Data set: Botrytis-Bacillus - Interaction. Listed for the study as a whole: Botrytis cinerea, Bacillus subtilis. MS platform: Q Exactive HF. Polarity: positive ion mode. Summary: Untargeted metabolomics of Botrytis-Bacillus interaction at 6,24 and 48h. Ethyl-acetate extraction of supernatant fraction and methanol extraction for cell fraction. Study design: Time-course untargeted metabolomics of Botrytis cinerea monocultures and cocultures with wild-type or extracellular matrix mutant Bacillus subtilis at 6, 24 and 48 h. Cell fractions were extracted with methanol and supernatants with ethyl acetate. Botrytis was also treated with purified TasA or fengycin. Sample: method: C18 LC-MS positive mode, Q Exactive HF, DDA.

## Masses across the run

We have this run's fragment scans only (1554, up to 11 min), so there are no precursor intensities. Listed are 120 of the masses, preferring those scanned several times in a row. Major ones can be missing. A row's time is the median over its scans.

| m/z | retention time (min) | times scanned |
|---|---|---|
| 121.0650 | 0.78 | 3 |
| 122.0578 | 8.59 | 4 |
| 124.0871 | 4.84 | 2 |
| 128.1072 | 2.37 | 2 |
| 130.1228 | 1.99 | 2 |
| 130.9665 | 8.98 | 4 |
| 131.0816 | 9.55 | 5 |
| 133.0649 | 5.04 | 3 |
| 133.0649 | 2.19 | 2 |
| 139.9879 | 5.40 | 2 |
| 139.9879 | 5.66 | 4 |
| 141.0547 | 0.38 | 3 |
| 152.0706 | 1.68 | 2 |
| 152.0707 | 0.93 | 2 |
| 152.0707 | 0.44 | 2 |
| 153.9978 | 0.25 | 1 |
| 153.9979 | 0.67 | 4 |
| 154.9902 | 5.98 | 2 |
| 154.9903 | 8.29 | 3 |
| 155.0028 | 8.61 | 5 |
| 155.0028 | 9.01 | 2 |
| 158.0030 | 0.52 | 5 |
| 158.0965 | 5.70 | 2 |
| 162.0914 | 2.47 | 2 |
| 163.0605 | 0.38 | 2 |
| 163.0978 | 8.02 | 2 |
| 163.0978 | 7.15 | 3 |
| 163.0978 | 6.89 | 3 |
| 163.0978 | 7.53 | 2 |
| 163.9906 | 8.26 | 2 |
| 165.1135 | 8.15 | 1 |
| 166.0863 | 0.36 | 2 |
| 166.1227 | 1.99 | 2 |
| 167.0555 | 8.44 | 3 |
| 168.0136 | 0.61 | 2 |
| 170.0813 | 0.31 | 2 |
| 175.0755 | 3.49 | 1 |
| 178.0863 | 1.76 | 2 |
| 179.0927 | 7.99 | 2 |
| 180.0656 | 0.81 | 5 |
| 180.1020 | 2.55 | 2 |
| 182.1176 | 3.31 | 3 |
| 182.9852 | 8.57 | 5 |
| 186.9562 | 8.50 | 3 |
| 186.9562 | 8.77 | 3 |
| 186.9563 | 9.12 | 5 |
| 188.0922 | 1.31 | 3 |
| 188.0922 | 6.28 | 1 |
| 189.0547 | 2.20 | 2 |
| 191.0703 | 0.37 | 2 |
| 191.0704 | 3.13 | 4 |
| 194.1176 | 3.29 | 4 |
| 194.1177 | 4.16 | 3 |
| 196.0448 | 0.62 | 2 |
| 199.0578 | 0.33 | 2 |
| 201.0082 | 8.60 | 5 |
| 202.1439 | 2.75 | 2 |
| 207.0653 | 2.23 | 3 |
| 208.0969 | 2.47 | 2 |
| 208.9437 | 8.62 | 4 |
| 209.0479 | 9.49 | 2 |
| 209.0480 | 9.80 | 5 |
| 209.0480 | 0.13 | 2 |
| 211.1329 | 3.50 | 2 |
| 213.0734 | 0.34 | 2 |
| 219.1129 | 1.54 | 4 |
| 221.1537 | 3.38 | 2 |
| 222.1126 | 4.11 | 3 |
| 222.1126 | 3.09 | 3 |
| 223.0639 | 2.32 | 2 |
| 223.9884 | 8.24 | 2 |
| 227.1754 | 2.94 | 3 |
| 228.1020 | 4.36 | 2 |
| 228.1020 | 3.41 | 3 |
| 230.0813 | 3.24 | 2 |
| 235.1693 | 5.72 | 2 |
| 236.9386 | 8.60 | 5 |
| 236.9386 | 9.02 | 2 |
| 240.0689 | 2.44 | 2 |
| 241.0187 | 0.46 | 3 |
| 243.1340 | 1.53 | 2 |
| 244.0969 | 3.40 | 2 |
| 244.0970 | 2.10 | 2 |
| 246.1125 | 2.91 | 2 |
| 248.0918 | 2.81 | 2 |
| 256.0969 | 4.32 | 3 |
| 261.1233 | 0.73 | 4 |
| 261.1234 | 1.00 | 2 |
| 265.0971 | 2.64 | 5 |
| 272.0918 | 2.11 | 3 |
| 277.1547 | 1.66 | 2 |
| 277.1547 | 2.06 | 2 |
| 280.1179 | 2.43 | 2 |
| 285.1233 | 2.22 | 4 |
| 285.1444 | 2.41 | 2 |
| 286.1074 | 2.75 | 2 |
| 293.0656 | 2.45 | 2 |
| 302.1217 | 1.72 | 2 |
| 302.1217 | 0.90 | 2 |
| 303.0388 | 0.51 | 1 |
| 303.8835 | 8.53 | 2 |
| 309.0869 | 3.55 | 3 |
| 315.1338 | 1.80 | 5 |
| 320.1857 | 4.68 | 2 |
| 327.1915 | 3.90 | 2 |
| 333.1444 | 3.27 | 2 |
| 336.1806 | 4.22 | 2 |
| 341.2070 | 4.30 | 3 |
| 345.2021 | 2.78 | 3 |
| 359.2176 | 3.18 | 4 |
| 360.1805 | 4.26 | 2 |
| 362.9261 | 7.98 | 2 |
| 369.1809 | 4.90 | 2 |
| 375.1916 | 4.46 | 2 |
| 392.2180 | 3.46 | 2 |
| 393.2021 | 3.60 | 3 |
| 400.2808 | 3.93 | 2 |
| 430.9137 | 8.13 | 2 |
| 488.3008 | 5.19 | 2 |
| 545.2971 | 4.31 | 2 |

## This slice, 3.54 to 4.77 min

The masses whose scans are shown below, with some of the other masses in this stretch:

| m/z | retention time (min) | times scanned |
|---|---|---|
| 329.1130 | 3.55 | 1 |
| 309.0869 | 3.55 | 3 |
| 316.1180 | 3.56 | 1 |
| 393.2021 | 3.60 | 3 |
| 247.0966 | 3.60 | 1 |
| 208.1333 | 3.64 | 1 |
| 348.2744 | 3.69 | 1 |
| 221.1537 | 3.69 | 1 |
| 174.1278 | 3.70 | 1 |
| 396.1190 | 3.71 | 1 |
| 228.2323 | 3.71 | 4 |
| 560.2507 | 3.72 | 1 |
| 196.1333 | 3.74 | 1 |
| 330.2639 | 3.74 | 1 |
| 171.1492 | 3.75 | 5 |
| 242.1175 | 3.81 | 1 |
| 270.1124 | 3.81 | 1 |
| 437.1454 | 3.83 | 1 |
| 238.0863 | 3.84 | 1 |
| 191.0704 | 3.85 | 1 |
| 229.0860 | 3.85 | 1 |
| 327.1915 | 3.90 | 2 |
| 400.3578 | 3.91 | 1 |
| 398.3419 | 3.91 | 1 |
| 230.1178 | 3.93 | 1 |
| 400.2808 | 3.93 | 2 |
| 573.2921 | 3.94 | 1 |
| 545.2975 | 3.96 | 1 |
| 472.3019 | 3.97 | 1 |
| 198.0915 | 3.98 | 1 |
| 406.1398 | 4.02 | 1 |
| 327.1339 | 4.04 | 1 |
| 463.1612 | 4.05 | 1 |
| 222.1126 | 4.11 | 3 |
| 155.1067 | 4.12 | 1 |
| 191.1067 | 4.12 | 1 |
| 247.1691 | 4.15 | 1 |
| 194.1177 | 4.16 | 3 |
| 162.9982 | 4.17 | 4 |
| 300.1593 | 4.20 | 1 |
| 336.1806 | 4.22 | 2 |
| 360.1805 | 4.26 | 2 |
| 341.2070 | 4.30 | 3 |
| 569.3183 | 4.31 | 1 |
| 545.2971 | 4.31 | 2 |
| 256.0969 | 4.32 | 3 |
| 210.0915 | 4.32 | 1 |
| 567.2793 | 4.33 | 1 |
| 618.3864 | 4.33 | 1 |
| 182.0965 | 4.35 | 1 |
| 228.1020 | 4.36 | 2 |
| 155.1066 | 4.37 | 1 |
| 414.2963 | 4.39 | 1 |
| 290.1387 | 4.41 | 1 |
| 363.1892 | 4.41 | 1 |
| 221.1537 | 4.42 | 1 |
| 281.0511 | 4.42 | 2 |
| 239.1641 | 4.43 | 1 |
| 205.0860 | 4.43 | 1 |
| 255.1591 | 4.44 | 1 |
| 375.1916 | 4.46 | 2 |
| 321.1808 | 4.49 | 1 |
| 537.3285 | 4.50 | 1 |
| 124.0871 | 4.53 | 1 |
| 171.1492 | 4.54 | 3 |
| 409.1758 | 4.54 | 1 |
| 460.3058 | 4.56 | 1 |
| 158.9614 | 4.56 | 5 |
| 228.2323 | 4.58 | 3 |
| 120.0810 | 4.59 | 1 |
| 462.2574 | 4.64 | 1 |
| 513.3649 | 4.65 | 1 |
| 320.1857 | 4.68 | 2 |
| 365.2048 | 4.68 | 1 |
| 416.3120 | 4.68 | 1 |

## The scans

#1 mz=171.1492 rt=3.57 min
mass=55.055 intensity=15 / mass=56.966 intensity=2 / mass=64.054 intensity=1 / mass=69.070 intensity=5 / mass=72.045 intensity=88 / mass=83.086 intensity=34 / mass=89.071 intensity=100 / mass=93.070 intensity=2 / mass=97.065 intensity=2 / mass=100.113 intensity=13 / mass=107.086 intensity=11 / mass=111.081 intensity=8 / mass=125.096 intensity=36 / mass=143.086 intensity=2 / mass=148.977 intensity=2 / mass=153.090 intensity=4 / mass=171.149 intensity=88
Ion C9H19N2O+, likely [M+H]+ of C9H18N2O; structure open. Estimated probability 0.90.
Chance of each structure for C9H18N2O [M+H]+: 48% 3-Cyclohexyl-1,1-dimethylurea, CN(C)C(=O)NC1CCCCC1 | 52% something else
Peak assignments: 55.055 = C4H7+ | 69.070 = C5H9+ | 72.045 = C3H6NO+ loss of C6H13N | 83.086 = C6H11+ loss of C3H8N2O | 89.071 = C3H9N2O+ loss of C6H10 | 100.113 = C6H14N+ loss of C3H5NO | 107.086 = C8H11+ | 111.081 = C7H11O+ loss of C2H8N2 | 125.096 = C8H13O+ loss of CH6N2 | 171.149 = C9H19N2O+ precursor

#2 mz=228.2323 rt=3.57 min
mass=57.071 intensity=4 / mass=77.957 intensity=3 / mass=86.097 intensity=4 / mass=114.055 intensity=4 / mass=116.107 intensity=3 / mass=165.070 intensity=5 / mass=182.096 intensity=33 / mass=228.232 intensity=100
Ion formula C14H30NO+; adduct and structure open. A better scan would help confirm this.

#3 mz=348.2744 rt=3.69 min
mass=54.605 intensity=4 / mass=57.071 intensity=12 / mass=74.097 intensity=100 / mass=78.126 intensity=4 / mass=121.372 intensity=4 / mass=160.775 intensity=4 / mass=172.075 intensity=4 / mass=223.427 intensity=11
Ion formula C18H38NO5+; adduct and structure open. Estimated probability 0.93.
Peak assignments: 57.071 = C4H9+ | 74.097 = C4H12N+

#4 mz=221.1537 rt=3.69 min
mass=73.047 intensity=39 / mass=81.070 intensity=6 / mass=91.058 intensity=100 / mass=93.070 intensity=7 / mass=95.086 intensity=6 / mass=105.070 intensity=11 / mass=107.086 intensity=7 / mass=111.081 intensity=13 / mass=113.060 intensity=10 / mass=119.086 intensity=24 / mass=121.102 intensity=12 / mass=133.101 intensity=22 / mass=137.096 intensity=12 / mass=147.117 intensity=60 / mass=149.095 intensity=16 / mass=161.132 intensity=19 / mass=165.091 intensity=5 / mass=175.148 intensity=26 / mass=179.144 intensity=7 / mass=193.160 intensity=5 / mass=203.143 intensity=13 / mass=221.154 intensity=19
Ion C14H21O2+, likely [M+H]+ of C14H20O2; structure open. Estimated probability 0.70.
Peak assignments: 81.070 = C6H9+ | 93.070 = C7H9+ | 95.086 = C7H11+ | 105.070 = C8H9+ | 107.086 = C8H11+ | 111.081 = C7H11O+ | 113.060 = C6H9O2+ | 119.086 = C9H11+ | 121.102 = C9H13+ | 133.101 = C10H13+ loss of C4H8O2 | 137.096 = C9H13O+ loss of C5H8O | 147.117 = C11H15+ loss of C3H6O2 | 161.132 = C12H17+ loss of C2H4O2 | 165.091 = C10H13O2+ loss of C4H8 | 175.148 = C13H19+ loss of CH2O2 | 179.144 = C12H19O+ loss of C2H2O | 193.160 = C13H21O+ loss of CO | 203.143 = C14H19O+ loss of H2O | 221.154 = C14H21O2+ precursor

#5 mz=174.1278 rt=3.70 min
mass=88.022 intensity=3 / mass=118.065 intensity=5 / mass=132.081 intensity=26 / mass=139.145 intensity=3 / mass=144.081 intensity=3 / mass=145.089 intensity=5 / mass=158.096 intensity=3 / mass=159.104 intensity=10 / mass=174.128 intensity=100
[M+H]+ of C12H15N, probably 2,2,4-Trimethyl-1,2-dihydroquinoline, CC1=CC(C)(C)Nc2ccccc21. Estimated probability 0.85. Class: Quinolines and derivatives.
Chance of each structure for C12H15N [M+H]+: 85% 2,2,4-Trimethyl-1,2-dihydroquinoline, CC1=CC(C)(C)Nc2ccccc21 | 15% something else
Peak assignments: 118.065 = C8H8N+ loss of C4H8 | 132.081 = C9H10N+ loss of C3H6 | 144.081 = C10H10N+ loss of C2H6 | 145.089 = C10H11N+• | 159.104 = C11H13N+• | 174.128 = C12H16N+ precursor

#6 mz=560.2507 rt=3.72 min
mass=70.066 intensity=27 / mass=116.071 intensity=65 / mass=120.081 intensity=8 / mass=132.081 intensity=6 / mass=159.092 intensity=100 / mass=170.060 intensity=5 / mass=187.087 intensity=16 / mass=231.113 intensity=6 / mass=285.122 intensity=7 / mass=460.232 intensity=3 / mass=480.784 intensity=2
Ion formula C30H34N5O6+; adduct and structure open. Estimated probability 1.00. Class: Carboxylic acids and derivatives.
Peak assignments: 70.066 = C4H8N+ | 116.071 = C5H10NO2+ | 120.081 = C8H10N+ | 132.081 = C9H10N+ | 159.092 = C10H11N2+ | 170.060 = C11H8NO+ | 187.087 = C11H11N2O+ | 231.113 = C13H15N2O2+

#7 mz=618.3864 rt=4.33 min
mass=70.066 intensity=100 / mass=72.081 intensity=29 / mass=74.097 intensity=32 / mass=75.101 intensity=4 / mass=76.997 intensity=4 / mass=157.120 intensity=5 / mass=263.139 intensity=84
Small ions: 74.097 C4H12N+, 72.081 C4H10N+, 70.066 C4H8N+. Commonly read as 70.066 (proline immonium), though other structures fit.

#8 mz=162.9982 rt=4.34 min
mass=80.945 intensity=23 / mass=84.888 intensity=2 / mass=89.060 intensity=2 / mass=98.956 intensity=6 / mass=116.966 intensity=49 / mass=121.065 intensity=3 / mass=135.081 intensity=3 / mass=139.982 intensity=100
Reads as inorganic or metal-containing ion. Estimated probability 0.80.

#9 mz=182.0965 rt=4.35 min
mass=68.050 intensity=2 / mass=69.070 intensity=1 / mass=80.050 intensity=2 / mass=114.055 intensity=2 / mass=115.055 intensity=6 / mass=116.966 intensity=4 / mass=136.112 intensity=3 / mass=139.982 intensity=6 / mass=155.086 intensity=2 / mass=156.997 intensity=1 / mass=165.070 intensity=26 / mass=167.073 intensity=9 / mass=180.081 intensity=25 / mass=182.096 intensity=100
Ion C13H12N+, likely [M+H]+ of C13H11N; structure open. Estimated probability 0.79.
Chance of each structure for C13H11N [M+H]+: 12% 2-Aminofluorene, Nc1ccc2c(c1)Cc1ccccc1-2 | 11% 9,10-Dihydroacridine, c1ccc2c(c1)Cc1ccccc1N2 | 3% 11H-pyrrolo[1,2-b][2]benzazepine, C1=Cc2cccn2Cc2ccccc21 | 74% something else
Peak assignments: 68.050 = C4H6N+ | 80.050 = C5H6N+ | 115.055 = C9H7+ loss of C4H5N | 155.086 = C12H11+ loss of HCN | 165.070 = C13H9+ loss of NH3 | 167.073 = C12H9N+• | 182.096 = C13H12N+ precursor

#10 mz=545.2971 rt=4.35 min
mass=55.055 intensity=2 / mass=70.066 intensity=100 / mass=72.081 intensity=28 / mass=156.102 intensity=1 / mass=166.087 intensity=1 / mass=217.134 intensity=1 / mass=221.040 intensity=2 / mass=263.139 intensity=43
Tentative composition C28H41N4O7+. Estimated probability 0.86.
Peak assignments: 70.066 = C4H8N+ | 72.081 = C4H10N+ | 263.139 = C14H19N2O3+

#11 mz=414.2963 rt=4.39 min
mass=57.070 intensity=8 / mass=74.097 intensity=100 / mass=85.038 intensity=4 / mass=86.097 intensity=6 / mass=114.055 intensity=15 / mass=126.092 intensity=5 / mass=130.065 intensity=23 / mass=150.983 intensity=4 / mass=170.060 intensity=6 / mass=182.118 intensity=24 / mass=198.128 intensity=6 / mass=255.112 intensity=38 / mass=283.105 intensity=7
Small ions: 130.065 C9H8N+, 114.055 C5H8NO2+, 86.097 C5H12N+, 74.097 C4H12N+, 57.070 C4H9+. Commonly read as 130.065 (indole methylene), though other structures fit.

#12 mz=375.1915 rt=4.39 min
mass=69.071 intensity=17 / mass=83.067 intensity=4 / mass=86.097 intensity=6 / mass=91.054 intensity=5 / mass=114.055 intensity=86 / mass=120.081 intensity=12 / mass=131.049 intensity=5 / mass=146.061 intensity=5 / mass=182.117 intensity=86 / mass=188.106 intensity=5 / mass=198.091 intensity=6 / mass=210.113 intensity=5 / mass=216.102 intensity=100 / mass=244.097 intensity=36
Ion C20H27N2O5+, likely [M+H]+ of C20H26N2O5; structure open. Estimated probability 0.82. Class: Carboxylic acids and derivatives.
Peak assignments: 69.071 = C5H9+ | 86.097 = C5H12N+ | 91.054 = C7H7+ | 114.055 = C5H8NO2+ | 120.081 = C8H10N+ | 131.049 = C9H7O+ | 146.061 = C9H8NO+ | 182.117 = C10H16NO2+ | 188.106 = C12H14NO+ | 198.091 = C13H12NO+ | 210.113 = C11H16NO3+ | 216.102 = C13H14NO2+ | 244.097 = C14H14NO3+

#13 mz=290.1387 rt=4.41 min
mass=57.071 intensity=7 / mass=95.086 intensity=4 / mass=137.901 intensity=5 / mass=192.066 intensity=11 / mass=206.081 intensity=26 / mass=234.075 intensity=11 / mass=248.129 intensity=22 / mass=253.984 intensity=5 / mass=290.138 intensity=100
Ion C16H20NO4+, likely [M+H]+ of C16H19NO4; structure open. Estimated probability 0.87.
Peak assignments: 57.071 = C4H9+ | 95.086 = C7H11+ | 192.066 = C10H10NO3+ loss of C6H10O | 206.081 = C11H12NO3+ loss of C5H8O | 248.129 = C14H18NO3+ loss of C2H2O | 290.138 = C16H20NO4+ precursor

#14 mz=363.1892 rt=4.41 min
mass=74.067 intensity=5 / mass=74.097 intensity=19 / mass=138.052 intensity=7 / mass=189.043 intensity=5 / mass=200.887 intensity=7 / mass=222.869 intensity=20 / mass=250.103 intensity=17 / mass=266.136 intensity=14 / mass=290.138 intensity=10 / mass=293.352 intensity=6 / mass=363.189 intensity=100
Ion C17H28N2NaO5+, likely [M+Na]+ of C17H28N2O5; structure open. Estimated probability 0.93. Class: Carboxylic acids and derivatives.
Peak assignments: 74.097 = C4H12N+ | 138.052 = C5H9NNaO2+ | 266.136 = C12H21NNaO4+ loss of C5H7NO | 290.138 = C14H21NNaO4+ loss of C3H7NO | 363.189 = C17H28N2NaO5+ precursor

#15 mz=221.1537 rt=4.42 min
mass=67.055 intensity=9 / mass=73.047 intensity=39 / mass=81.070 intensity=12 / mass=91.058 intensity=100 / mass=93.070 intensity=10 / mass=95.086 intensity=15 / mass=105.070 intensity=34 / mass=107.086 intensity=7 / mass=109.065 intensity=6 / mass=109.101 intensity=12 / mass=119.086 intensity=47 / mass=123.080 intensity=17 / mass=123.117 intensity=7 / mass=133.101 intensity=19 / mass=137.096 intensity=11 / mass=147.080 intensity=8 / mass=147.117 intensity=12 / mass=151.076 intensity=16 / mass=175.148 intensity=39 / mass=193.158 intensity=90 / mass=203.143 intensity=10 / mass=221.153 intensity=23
Ion formula C14H21O2+; adduct and structure open. Estimated probability 1.00.
Peak assignments: 67.055 = C5H7+ | 81.070 = C6H9+ | 93.070 = C7H9+ | 95.086 = C7H11+ | 105.070 = C8H9+ | 107.086 = C8H11+ | 109.065 = C7H9O+ | 109.101 = C8H13+ | 119.086 = C9H11+ | 123.080 = C8H11O+ loss of C6H10O | 123.117 = C9H15+ loss of C5H6O2 | 133.101 = C10H13+ loss of C4H8O2 | 137.096 = C9H13O+ loss of C5H8O | 147.080 = C10H11O+ loss of C4H10O | 147.117 = C11H15+ loss of C3H6O2 | 151.076 = C9H11O2+ loss of C5H10 | 175.148 = C13H19+ loss of CH2O2 | 193.158 = C13H21O+ loss of CO | 203.143 = C14H19O+ loss of H2O | 221.153 = C14H21O2+ precursor

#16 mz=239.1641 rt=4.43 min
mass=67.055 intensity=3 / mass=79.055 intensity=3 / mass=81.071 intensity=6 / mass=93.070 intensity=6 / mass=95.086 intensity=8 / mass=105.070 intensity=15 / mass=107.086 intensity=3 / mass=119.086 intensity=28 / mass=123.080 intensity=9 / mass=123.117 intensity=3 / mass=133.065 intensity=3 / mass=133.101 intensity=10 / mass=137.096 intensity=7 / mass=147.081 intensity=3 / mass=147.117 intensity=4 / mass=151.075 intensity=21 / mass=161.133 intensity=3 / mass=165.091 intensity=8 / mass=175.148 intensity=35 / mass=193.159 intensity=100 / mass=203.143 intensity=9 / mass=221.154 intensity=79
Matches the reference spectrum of 3,4-Dimethyl-5-pentyl-2-furanpropanoic acid. Formula C14H22O3, ion [M+H]+, structure CCCCCc1oc(CCC(=O)O)c(C)c1C. Compound class: Lipids and lipid-like molecules / Fatty Acyls.
Peak assignments: 67.055 = C5H7+ | 79.055 = C6H7+ | 81.071 = C6H9+ | 93.070 = C7H9+ | 95.086 = C7H11+ | 105.070 = C8H9+ | 107.086 = C8H11+ | 119.086 = C9H11+ | 123.080 = C8H11O+ | 123.117 = C9H15+ | 133.101 = C10H13+ | 137.096 = C9H13O+ | 147.117 = C11H15+ loss of C3H8O3 | 151.075 = C9H11O2+ loss of C5H12O | 165.091 = C10H13O2+ loss of C4H10O | 175.148 = C13H19+ loss of CH2O2 + H2O | 193.159 = C13H21O+ loss of CH2O2 | 203.143 = C14H19O+ loss of 2 H2O | 221.154 = C14H21O2+ loss of H2O

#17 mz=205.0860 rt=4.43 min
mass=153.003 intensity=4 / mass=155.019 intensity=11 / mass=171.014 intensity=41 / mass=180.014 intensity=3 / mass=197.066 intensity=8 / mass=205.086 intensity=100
Tentative composition C12H13O3+. Another ion of the same compound would help confirm this.

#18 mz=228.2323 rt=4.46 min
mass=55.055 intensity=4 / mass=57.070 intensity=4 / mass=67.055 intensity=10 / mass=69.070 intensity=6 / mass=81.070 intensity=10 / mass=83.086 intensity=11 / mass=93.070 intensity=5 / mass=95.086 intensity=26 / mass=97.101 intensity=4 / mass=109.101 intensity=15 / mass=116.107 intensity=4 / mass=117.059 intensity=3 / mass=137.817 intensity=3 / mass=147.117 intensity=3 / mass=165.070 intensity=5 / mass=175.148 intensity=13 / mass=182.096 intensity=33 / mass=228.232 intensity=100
Ion C14H30NO+, likely [M+H]+ of C14H29NO; structure open. Estimated probability 0.80.
Peak assignments: 55.055 = C4H7+ | 57.070 = C4H9+ | 67.055 = C5H7+ | 69.070 = C5H9+ | 81.070 = C6H9+ | 83.086 = C6H11+ | 93.070 = C7H9+ | 95.086 = C7H11+ | 97.101 = C7H13+ | 109.101 = C8H13+ | 116.107 = C6H14NO+ | 228.232 = C14H30NO+ precursor

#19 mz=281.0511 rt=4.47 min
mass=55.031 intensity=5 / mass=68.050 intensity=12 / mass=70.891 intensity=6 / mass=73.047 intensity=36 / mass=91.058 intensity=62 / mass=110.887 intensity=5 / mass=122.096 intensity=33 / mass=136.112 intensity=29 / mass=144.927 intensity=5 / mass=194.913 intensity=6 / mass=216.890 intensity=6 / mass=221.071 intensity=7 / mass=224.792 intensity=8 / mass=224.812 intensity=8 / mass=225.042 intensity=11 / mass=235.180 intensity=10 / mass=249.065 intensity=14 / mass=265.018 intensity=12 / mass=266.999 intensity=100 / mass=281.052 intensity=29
Reads as siloxane background ion. Estimated probability 0.95.

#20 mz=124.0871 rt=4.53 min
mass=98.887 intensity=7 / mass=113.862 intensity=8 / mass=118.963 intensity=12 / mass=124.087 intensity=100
Tentative composition C6H10N3+. A better scan would help confirm this.

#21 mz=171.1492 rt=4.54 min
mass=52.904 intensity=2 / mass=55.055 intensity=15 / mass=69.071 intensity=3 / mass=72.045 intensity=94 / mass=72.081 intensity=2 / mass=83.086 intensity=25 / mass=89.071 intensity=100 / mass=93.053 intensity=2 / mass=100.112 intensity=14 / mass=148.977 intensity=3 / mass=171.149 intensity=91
Ion C9H19N2O+, likely [M+H]+ of C9H18N2O; structure open. Estimated probability 0.90.
Chance of each structure for C9H18N2O [M+H]+: 28% 3-Cyclohexyl-1,1-dimethylurea, CN(C)C(=O)NC1CCCCC1 | 72% something else
Peak assignments: 55.055 = C4H7+ | 72.045 = C3H6NO+ loss of C6H13N | 83.086 = C6H11+ loss of C3H8N2O | 89.071 = C3H9N2O+ loss of C6H10 | 100.112 = C6H14N+ loss of C3H5NO | 171.149 = C9H19N2O+ precursor

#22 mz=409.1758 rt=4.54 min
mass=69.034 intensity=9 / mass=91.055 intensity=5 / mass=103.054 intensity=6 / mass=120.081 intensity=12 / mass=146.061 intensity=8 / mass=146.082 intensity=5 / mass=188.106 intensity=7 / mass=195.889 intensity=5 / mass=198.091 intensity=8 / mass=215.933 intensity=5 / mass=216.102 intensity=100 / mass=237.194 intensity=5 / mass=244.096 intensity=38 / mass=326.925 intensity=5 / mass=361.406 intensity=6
Ion C23H25N2O5+, likely [M+H]+ of C23H24N2O5; structure open. Estimated probability 0.74. Class: Carboxylic acids and derivatives.
Peak assignments: 69.034 = C4H5O+ | 91.055 = C7H7+ | 103.054 = C8H7+ | 120.081 = C8H10N+ | 146.061 = C9H8NO+ | 146.082 = C6H12NO3+ | 198.091 = C13H12NO+ | 216.102 = C13H14NO2+ | 244.096 = C14H14NO3+

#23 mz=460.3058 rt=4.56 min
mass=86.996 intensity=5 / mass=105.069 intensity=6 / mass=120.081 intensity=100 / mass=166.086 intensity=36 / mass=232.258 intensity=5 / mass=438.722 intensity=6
Ion C27H42NO5+, likely [M+H]+ of C27H41NO5; structure open. Estimated probability 0.83. Class: Carboxylic acids and derivatives.
Peak assignments: 105.069 = C8H9+ | 120.081 = C8H10N+ | 166.086 = C9H12NO2+

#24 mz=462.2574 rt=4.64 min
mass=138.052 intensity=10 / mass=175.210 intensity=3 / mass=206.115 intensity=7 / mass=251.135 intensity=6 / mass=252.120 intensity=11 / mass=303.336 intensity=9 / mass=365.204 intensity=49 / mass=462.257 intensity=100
Ion C22H37N3NaO6+, likely [M+Na]+ of C22H37N3O6; structure open.

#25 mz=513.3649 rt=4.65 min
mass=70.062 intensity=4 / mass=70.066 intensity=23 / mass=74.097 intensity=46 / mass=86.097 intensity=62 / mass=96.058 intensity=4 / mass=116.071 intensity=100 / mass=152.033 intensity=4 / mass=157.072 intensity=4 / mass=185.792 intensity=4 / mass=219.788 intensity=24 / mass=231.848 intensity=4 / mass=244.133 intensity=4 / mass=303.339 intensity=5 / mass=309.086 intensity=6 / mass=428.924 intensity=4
Small ions: 116.071 C5H10NO2+, 86.097 C5H12N+, 74.097 C4H12N+, 70.066 C4H8N+. Commonly read as 86.097 (leucine or isoleucine immonium), 70.066 (proline immonium), though other structures fit. Candidate ion formulas, none certain: C26H49N4O6+ 0.27.

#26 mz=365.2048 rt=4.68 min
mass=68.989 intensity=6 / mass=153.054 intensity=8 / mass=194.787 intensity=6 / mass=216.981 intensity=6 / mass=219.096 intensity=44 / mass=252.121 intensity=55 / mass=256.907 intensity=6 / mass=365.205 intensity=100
Ion C17H30N2NaO5+, likely [M+Na]+ of C17H30N2O5; structure open. Estimated probability 0.92. Class: Carboxylic acids and derivatives. A better scan would help confirm this.
Peak assignments: 153.054 = C8H9O3+ | 219.096 = C6H16N2NaO5+ | 252.121 = C11H19NNaO4+ | 365.205 = C17H30N2NaO5+ precursor

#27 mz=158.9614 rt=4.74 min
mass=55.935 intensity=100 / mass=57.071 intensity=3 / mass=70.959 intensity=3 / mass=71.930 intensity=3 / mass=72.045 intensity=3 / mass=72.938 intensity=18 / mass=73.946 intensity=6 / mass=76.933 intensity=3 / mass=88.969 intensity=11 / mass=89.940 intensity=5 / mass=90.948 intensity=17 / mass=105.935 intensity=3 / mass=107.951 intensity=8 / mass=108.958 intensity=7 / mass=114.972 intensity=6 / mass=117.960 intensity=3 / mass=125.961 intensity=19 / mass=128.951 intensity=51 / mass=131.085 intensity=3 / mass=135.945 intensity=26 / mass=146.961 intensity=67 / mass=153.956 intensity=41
Reads as salt cluster ion. Estimated probability 0.80.

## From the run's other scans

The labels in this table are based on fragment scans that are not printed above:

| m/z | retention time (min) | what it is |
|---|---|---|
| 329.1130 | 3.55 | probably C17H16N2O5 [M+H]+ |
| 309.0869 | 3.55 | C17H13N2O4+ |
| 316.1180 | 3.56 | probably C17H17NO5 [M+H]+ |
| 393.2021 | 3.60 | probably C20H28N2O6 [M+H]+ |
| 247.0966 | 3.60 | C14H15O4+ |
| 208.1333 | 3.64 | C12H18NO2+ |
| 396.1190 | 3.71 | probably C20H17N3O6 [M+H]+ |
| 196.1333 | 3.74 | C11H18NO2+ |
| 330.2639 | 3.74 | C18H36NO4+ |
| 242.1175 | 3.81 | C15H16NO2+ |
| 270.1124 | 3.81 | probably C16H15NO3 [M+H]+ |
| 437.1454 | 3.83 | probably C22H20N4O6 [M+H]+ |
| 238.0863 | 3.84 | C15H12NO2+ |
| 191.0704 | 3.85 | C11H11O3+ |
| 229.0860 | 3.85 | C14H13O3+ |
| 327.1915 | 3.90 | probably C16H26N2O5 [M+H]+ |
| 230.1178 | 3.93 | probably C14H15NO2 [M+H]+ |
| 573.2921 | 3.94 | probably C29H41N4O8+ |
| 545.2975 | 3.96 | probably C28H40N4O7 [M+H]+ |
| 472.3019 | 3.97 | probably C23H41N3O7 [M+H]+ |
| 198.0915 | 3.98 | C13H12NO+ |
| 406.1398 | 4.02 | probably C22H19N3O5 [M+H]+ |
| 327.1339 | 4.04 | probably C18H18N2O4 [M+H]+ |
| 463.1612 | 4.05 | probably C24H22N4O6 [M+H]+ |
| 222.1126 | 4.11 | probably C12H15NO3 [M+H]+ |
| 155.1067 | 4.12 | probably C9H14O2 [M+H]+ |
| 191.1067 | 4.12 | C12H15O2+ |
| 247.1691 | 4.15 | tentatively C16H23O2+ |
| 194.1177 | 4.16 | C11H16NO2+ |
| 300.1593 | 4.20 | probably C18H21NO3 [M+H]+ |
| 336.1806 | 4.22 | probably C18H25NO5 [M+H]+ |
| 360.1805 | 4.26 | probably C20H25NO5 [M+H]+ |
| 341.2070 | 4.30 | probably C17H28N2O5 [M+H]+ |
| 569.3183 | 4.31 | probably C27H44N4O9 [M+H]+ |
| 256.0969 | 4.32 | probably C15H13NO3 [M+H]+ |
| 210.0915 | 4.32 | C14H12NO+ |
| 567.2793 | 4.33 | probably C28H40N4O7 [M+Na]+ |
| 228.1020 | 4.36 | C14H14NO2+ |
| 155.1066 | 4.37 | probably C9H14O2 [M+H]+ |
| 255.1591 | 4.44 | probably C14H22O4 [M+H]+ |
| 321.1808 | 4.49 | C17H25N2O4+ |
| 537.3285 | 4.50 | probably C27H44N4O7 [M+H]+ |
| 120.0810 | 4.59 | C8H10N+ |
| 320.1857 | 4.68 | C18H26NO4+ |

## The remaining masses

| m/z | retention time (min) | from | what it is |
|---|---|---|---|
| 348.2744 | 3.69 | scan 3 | C18H38NO5+ |
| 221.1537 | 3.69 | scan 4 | probably C14H20O2 [M+H]+ |
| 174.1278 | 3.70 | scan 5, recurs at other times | likely 2,2,4-Trimethyl-1,2-dihydroquinoline, C12H15N [M+H]+, usually a lab contaminant (perhaps background, or a peak's tail) |
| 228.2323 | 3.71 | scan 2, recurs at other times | probably C14H30NO+ (perhaps background, or a peak's tail) |
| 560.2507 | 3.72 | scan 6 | C30H34N5O6+ |
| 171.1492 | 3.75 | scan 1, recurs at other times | probably C9H18N2O [M+H]+ (perhaps background, or a peak's tail) |
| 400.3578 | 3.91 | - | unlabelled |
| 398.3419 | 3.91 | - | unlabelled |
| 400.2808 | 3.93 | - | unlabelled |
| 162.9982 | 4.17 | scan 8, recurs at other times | probably an inorganic or metal-containing ion (perhaps background, or a peak's tail) |
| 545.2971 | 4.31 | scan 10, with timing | probably [M+H]+ of the molecule that gives 567.2793 (C28H40N4O7) |
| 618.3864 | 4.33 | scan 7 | unlabelled |
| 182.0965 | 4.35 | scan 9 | probably C13H11N [M+H]+ |
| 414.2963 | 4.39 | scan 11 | unlabelled |
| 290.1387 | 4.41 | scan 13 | probably C16H19NO4 [M+H]+ |
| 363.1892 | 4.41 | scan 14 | probably C17H28N2O5 [M+Na]+ |
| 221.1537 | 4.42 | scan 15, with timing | probably [M+H-H2O]+ of the molecule that gives 239.1641 (putatively 3,4-Dimethyl-5-pentyl-2-furanpropanoic acid) |
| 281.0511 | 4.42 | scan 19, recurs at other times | probably a siloxane background ion (perhaps background, or a peak's tail) |
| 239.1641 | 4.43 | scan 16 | putatively 3,4-Dimethyl-5-pentyl-2-furanpropanoic acid, C14H22O3 [M+H]+ |
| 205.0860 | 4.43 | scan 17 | tentatively C12H13O3+ |
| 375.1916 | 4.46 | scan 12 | probably C20H26N2O5 [M+H]+ |
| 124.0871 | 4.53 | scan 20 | tentatively C6H10N3+ |
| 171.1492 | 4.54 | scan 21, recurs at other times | probably C9H18N2O [M+H]+ (perhaps background, or a peak's tail) |
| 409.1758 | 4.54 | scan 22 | probably C23H24N2O5 [M+H]+ |
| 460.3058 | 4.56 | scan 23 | probably C27H41NO5 [M+H]+ |
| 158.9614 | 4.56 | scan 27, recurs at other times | probably a salt cluster ion (perhaps background, or a peak's tail) |
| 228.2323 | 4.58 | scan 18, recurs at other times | probably C14H29NO [M+H]+ (perhaps background, or a peak's tail) |
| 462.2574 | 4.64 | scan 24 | probably C22H37N3O6 [M+Na]+ |
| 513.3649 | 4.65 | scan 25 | unlabelled |
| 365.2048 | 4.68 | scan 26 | probably C17H30N2O5 [M+Na]+ |
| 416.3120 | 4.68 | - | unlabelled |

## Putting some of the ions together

- At 4.33 min, 2 masses probably come from one molecule, C28H40N4O7: 567.2793 [M+Na]+ and 545.2971 [M+H]+.
- At 4.43 min, 2 masses probably come from one molecule, putatively 3,4-Dimethyl-5-pentyl-2-furanpropanoic acid (C14H22O3): 239.1641 [M+H]+ and 221.1537 [M+H-H2O]+.